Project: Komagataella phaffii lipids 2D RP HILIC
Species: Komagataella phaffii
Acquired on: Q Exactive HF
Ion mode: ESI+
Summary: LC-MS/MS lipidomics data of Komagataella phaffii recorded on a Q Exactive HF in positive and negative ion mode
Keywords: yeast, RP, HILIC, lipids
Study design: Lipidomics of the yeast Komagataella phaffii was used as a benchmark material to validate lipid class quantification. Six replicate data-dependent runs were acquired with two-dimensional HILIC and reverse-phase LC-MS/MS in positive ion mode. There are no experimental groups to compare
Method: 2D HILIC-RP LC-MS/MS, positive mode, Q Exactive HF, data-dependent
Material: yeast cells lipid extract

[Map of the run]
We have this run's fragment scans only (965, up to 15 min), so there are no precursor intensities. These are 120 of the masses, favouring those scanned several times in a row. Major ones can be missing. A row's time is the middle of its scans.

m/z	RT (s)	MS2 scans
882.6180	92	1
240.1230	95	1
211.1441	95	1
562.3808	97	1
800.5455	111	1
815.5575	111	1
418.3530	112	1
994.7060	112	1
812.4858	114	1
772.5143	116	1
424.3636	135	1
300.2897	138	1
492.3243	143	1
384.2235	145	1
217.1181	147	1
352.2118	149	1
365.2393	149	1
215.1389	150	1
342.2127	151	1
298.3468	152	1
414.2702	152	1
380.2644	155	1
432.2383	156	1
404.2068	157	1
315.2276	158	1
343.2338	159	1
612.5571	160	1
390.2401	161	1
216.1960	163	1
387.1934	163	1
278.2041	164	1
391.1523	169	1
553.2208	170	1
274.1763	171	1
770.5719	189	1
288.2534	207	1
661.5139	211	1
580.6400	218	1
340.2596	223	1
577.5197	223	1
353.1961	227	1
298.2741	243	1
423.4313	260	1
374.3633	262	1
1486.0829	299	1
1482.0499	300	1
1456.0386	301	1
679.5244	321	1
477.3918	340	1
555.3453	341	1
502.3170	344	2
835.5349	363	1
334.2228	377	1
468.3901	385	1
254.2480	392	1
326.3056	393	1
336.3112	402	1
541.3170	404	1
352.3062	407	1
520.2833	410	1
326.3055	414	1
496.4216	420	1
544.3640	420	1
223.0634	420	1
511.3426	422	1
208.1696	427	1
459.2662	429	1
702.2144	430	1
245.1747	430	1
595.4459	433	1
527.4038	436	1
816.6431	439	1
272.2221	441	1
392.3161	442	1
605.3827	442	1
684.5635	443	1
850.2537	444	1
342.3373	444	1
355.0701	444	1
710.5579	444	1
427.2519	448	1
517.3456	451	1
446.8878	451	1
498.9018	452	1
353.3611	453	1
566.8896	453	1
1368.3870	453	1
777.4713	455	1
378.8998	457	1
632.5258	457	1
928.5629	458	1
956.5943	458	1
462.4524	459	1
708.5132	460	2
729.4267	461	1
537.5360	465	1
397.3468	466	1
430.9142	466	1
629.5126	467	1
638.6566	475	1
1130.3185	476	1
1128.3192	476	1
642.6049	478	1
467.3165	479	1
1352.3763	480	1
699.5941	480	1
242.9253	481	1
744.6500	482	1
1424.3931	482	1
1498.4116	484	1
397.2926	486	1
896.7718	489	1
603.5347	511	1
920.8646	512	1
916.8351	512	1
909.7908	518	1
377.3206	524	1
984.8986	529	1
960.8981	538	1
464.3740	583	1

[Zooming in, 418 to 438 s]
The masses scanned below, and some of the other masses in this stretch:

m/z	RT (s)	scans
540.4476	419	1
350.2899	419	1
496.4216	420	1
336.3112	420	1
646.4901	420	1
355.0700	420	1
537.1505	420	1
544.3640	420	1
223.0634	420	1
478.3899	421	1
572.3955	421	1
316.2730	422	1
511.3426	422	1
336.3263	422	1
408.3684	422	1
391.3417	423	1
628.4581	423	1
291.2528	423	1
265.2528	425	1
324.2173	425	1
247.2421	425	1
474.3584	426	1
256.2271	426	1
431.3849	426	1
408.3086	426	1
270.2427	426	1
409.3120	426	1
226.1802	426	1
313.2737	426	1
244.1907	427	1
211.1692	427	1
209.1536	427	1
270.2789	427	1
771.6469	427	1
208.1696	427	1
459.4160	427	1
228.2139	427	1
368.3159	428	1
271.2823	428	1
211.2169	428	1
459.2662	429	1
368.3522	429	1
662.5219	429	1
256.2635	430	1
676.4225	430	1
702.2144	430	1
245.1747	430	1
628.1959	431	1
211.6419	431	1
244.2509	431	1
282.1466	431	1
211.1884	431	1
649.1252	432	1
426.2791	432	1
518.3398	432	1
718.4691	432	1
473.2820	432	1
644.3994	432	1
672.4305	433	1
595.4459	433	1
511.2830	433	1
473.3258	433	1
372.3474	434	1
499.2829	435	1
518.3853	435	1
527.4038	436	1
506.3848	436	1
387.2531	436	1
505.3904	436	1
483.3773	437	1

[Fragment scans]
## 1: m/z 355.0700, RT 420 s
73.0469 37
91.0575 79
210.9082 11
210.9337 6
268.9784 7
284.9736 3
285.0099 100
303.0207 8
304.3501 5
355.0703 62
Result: Reads as siloxane background ion.

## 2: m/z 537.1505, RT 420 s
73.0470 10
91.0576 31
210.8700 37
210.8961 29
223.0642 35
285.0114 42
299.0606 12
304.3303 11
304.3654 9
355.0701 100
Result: Reads as siloxane background ion.

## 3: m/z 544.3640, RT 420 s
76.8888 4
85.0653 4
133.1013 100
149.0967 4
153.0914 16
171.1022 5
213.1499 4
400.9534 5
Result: Ranked ion formulas (unconfirmed): C32H50NO6+, score 0.82. Assuming C32H50NO6+: peaks explained: 171.1022 C9H15O3+, 153.0914 C9H13O2+, 149.0967 C10H13O+, 133.1013 C10H13+, 85.0653 C5H9O+.

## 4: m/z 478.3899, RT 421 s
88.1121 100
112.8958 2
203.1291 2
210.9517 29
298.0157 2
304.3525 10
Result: Best ion formula, uncertain: C29H52NO4+. Class: Steroids and steroid derivatives.
Peak formulas, by exact mass: 88.1121 = C5H14N+

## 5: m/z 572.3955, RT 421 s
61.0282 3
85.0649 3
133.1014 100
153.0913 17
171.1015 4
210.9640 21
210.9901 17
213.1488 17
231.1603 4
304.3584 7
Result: Likely formula C34H50O6 ([M+NH4]+, ion C34H54NO6+).
Peak formulas, by exact mass: 133.1014 = C10H13+; 153.0913 = C9H13O2+; 171.1015 = C9H15O3+; 213.1488 = C12H21O3+

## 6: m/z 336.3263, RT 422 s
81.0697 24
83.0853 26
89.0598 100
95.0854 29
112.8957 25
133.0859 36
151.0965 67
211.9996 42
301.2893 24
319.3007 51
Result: Mass differences fit NH3 to 319.3007, H2O + NH3 to 301.2893. Fragments with one fitting formula: 133.0859 C6H13O3+, 95.0854 C7H11+, 89.0598 C4H9O2+, 83.0853 C6H11+, 81.0697 C6H9+.

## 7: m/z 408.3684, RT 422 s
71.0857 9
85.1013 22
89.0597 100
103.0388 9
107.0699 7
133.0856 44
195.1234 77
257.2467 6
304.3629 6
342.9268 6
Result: Tentatively 2-[2-[2-(2-tetradecoxyethoxy)ethoxy]ethoxy]ethanol, CCCCCCCCCCCCCCOCCOCCOCCOCCO or a related isomer (C22H46O5, [M+NH4]+).
Peak formulas, by exact mass: 71.0857 = C5H11+; 85.1013 = C6H13+; 103.0388 = C4H7O3+; 107.0699 = C4H11O3+; 195.1234 = C8H19O5+

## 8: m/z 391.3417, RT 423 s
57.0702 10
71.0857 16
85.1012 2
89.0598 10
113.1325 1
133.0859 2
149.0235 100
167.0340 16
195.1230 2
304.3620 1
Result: Best ion formula, uncertain: C22H47O5+.

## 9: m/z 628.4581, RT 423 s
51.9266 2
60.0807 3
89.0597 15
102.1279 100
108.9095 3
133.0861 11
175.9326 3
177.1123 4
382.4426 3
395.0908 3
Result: Fragments with one fitting formula: 133.0861 C6H13O3+, 102.1279 C6H16N+, 89.0597 C4H9O2+.

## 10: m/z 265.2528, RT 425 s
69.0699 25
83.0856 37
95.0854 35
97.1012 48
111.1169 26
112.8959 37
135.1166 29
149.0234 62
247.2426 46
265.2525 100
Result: Composition C18H33O+; not identified further.
Peak formulas, by exact mass: 69.0699 = C5H9+; 83.0856 = C6H11+; 95.0854 = C7H11+; 97.1012 = C7H13+; 111.1169 = C8H15+; 135.1166 = C10H15+; 247.2426 = C18H31+ loss of H2O; 265.2525 = precursor

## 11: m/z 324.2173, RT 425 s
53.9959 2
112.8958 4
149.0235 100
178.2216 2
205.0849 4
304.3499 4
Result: Composition C18H30NO4+; not identified further.
Peak formulas, by exact mass: 149.0235 = C8H5O3+

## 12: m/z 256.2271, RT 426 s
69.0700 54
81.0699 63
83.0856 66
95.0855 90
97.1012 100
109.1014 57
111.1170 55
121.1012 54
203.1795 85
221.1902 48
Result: Composition C15H30NO2+; not identified further.
Peak formulas, by exact mass: 69.0700 = C5H9+; 81.0699 = C6H9+; 83.0856 = C6H11+; 95.0855 = C7H11+; 97.1012 = C7H13+; 109.1014 = C8H13+; 111.1170 = C8H15+; 121.1012 = C9H13+; 203.1795 = C15H23+ loss of 2 H2O + NH3; 221.1902 = C15H25O+ loss of H2O + NH3

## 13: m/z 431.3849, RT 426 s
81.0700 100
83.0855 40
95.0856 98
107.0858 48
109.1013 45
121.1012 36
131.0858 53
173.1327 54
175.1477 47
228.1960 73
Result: Ranked ion formulas (unconfirmed): C24H51N2O4+, score 0.66. Assuming C24H51N2O4+: assigned ions: 228.1960 C13H26NO2+, 175.1477 C13H19+, 173.1327 C13H17+, 131.0858 C10H11+, 121.1012 C9H13+, 109.1013 C8H13+, 107.0858 C8H11+, 95.0856 C7H11+, 83.0855 C6H11+, 81.0700 C6H9+.

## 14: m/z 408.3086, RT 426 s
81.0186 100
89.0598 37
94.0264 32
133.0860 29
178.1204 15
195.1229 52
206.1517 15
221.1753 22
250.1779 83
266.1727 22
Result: Best ion formula, uncertain: C22H43NNaO4+.
Peak formulas, by exact mass: 94.0264 = C3H5NNaO+; 178.1204 = C9H17NNaO+; 206.1517 = C11H21NNaO+; 221.1753 = C11H25O4+; 250.1779 = C13H25NNaO2+; 266.1727 = C13H25NNaO3+

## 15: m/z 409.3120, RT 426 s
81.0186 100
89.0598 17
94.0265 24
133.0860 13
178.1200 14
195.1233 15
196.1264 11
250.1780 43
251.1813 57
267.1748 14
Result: Fragments with one fitting formula: 133.0860 C6H13O3+, 89.0598 C4H9O2+.

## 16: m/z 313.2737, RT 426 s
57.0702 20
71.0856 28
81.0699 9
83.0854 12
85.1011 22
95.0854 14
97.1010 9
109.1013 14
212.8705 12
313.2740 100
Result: Composition C19H37O3+; not identified further. Class: Glycerolipids.
Peak formulas, by exact mass: 57.0702 = C4H9+; 71.0856 = C5H11+; 81.0699 = C6H9+; 83.0854 = C6H11+; 85.1011 = C6H13+; 95.0854 = C7H11+; 97.1010 = C7H13+; 109.1013 = C8H13+; 313.2740 = precursor

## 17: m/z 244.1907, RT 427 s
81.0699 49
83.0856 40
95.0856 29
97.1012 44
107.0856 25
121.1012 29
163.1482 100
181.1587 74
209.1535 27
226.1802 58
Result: Composition C13H26NO3+; not identified further. Class: Fatty Acyls.
Peak formulas, by exact mass: 81.0699 = C6H9+; 83.0856 = C6H11+; 95.0856 = C7H11+; 97.1012 = C7H13+; 107.0856 = C8H11+; 121.1012 = C9H13+; 163.1482 = C12H19+; 181.1587 = C12H21O+ loss of CH5NO2; 209.1535 = C13H21O2+ loss of H2O + NH3; 226.1802 = C13H24NO2+ loss of H2O

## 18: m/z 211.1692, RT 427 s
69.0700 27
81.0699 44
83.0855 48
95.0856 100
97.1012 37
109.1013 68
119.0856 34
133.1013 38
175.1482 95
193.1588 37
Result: Composition C13H23O2+; not identified further.
Peak formulas, by exact mass: 69.0700 = C5H9+; 81.0699 = C6H9+; 83.0855 = C6H11+; 95.0856 = C7H11+; 97.1012 = C7H13+; 109.1013 = C8H13+; 133.1013 = C10H13+; 175.1482 = C13H19+ loss of 2 H2O; 193.1588 = C13H21O+ loss of H2O

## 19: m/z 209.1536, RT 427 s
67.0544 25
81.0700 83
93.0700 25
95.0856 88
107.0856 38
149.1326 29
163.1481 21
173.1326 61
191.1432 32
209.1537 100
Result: Composition C13H21O2+; not identified further.
Peak formulas, by exact mass: 67.0544 = C5H7+; 81.0700 = C6H9+; 93.0700 = C7H9+; 95.0856 = C7H11+; 107.0856 = C8H11+; 149.1326 = C11H17+ loss of C2H4O2; 163.1481 = C12H19+ loss of CH2O2; 173.1326 = C13H17+ loss of 2 H2O; 191.1432 = C13H19O+ loss of H2O; 209.1537 = precursor

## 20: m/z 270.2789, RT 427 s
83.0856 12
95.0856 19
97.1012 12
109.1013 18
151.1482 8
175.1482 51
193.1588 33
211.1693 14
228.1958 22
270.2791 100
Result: Fragments with one fitting formula: 97.1012 C7H13+, 83.0856 C6H11+.

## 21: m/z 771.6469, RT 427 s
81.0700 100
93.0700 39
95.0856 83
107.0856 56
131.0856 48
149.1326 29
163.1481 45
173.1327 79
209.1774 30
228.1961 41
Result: Fragments with one fitting formula: 173.1327 C13H17+, 163.1481 C12H19+, 149.1326 C11H17+, 131.0856 C10H11+, 107.0856 C8H11+, 95.0856 C7H11+, 93.0700 C7H9+, 81.0700 C6H9+.

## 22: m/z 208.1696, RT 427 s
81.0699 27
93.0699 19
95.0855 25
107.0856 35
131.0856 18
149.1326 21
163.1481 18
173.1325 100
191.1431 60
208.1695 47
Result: Composition C13H22NO+; not identified further.
Peak formulas, by exact mass: 81.0699 = C6H9+; 93.0699 = C7H9+; 95.0855 = C7H11+; 107.0856 = C8H11+; 131.0856 = C10H11+; 149.1326 = C11H17+ loss of C2H5NO; 163.1481 = C12H19+ loss of CH3NO; 173.1325 = C13H17+ loss of H2O + NH3; 191.1431 = C13H19O+ loss of NH3; 208.1695 = precursor

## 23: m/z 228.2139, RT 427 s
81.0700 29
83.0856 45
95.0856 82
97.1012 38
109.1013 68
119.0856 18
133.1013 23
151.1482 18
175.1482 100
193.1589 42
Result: No annotation.

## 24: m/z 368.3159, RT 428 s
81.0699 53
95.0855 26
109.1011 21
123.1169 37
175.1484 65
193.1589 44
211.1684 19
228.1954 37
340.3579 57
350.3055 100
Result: Composition C22H42NO3+; not identified further.
Peak formulas, by exact mass: 81.0699 = C6H9+; 95.0855 = C7H11+; 109.1011 = C8H13+; 123.1169 = C9H15+; 175.1484 = C13H19+; 193.1589 = C13H21O+; 228.1954 = C13H26NO2+; 350.3055 = C22H40NO2+ loss of H2O

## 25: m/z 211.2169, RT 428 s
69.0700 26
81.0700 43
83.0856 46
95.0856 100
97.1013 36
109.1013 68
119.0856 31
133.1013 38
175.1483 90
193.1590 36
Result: Fragments with one fitting formula: 109.1013 C8H13+, 97.1013 C7H13+, 95.0856 C7H11+, 83.0856 C6H11+, 81.0700 C6H9+, 69.0700 C5H9+.

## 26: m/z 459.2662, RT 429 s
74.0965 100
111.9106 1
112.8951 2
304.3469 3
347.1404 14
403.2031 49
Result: Mass differences fit C4H8 to 403.2031. Fragments with one fitting formula: 74.0965 C4H12N+.

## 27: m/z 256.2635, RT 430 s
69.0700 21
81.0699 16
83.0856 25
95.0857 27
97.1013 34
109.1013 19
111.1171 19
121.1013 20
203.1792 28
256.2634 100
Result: Composition C16H34NO+; not identified further.
Peak formulas, by exact mass: 69.0700 = C5H9+; 81.0699 = C6H9+; 83.0856 = C6H11+; 95.0857 = C7H11+; 97.1013 = C7H13+; 109.1013 = C8H13+; 111.1171 = C8H15+; 121.1013 = C9H13+; 256.2634 = precursor

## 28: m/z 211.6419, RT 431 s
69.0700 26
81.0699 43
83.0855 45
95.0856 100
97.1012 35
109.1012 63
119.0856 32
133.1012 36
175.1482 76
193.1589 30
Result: No annotation.

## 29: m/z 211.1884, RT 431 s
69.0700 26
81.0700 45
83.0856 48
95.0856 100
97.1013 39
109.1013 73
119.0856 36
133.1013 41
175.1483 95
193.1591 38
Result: No annotation.

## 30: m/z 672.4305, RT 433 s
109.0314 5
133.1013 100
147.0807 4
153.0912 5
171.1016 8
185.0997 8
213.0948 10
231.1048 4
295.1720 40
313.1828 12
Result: Fragments with one fitting formula: 171.1016 C9H15O3+, 133.1013 C10H13+.

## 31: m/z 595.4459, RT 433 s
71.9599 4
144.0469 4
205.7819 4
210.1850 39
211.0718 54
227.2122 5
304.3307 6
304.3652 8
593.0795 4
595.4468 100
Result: Ranked ion formulas (unconfirmed): C30H64N2O7P+, score 0.14.

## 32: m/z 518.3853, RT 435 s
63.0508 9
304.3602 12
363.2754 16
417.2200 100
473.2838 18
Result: Best ion formula, uncertain: C31H52NO5+.

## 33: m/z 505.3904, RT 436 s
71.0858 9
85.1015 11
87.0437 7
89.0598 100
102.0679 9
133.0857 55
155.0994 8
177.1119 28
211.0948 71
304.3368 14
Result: Fragments with one fitting formula: 89.0598 C4H9O2+, 87.0437 C4H7O2+, 85.1015 C6H13+, 71.0858 C5H11+.

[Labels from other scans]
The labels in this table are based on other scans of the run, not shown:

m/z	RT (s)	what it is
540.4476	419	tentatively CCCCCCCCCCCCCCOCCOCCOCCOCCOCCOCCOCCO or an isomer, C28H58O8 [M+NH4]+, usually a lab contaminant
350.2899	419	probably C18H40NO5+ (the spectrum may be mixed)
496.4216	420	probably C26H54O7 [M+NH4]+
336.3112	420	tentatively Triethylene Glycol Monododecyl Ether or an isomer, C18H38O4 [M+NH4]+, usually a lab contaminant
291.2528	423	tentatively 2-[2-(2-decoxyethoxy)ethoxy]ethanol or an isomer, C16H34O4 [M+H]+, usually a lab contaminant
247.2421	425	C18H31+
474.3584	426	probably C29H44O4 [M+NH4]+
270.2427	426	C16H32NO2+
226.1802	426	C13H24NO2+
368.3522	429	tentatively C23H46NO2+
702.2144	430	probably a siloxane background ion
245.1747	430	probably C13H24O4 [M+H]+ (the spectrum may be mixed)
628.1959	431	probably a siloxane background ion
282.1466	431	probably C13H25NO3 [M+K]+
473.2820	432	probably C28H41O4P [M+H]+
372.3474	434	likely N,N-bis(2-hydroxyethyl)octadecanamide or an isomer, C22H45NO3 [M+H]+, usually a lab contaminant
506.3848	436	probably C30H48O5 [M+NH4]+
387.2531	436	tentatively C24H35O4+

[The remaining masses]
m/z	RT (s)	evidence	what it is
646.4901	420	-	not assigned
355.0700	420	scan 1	probably a siloxane background ion
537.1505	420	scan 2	probably a siloxane background ion
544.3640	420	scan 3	not assigned
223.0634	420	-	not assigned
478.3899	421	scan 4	tentatively C29H52NO4+
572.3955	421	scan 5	probably C34H50O6 [M+NH4]+
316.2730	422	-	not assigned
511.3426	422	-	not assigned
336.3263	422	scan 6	not assigned
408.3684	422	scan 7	tentatively 2-[2-[2-(2-tetradecoxyethoxy)ethoxy]ethoxy]ethanol or an isomer, C22H46O5 [M+NH4]+, usually a lab contaminant
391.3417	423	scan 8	tentatively C22H47O5+
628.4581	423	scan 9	not assigned
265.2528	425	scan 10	C18H33O+
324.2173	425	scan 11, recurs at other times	C18H30NO4+ (perhaps background, or a peak's tail)
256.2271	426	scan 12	C15H30NO2+
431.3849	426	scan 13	not assigned
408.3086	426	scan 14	tentatively C22H43NNaO4+
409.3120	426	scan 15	not assigned
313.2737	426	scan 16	C19H37O3+
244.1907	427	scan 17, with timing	probably [M+H]+ of the molecule that gives 282.1466 (C13H25NO3)
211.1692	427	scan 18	C13H23O2+
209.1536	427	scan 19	C13H21O2+
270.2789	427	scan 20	not assigned
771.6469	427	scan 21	not assigned
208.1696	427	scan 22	C13H22NO+
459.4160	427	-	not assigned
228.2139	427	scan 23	not assigned
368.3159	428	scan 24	C22H42NO3+
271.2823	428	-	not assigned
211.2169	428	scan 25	not assigned
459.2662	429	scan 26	not assigned
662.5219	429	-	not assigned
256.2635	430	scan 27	C16H34NO+
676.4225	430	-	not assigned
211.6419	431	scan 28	not assigned
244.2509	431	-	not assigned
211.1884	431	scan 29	not assigned
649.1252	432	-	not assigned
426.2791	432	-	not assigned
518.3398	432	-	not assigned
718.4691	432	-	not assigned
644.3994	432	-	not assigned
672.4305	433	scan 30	not assigned
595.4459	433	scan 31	not assigned
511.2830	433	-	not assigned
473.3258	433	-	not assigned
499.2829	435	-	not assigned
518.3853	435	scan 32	tentatively C31H52NO5+
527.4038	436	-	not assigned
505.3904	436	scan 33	not assigned
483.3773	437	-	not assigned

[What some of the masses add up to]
- At 431 s, 2 masses probably come from one molecule, C13H25NO3: 282.1466 [M+K]+ and 244.1907 [M+H]+.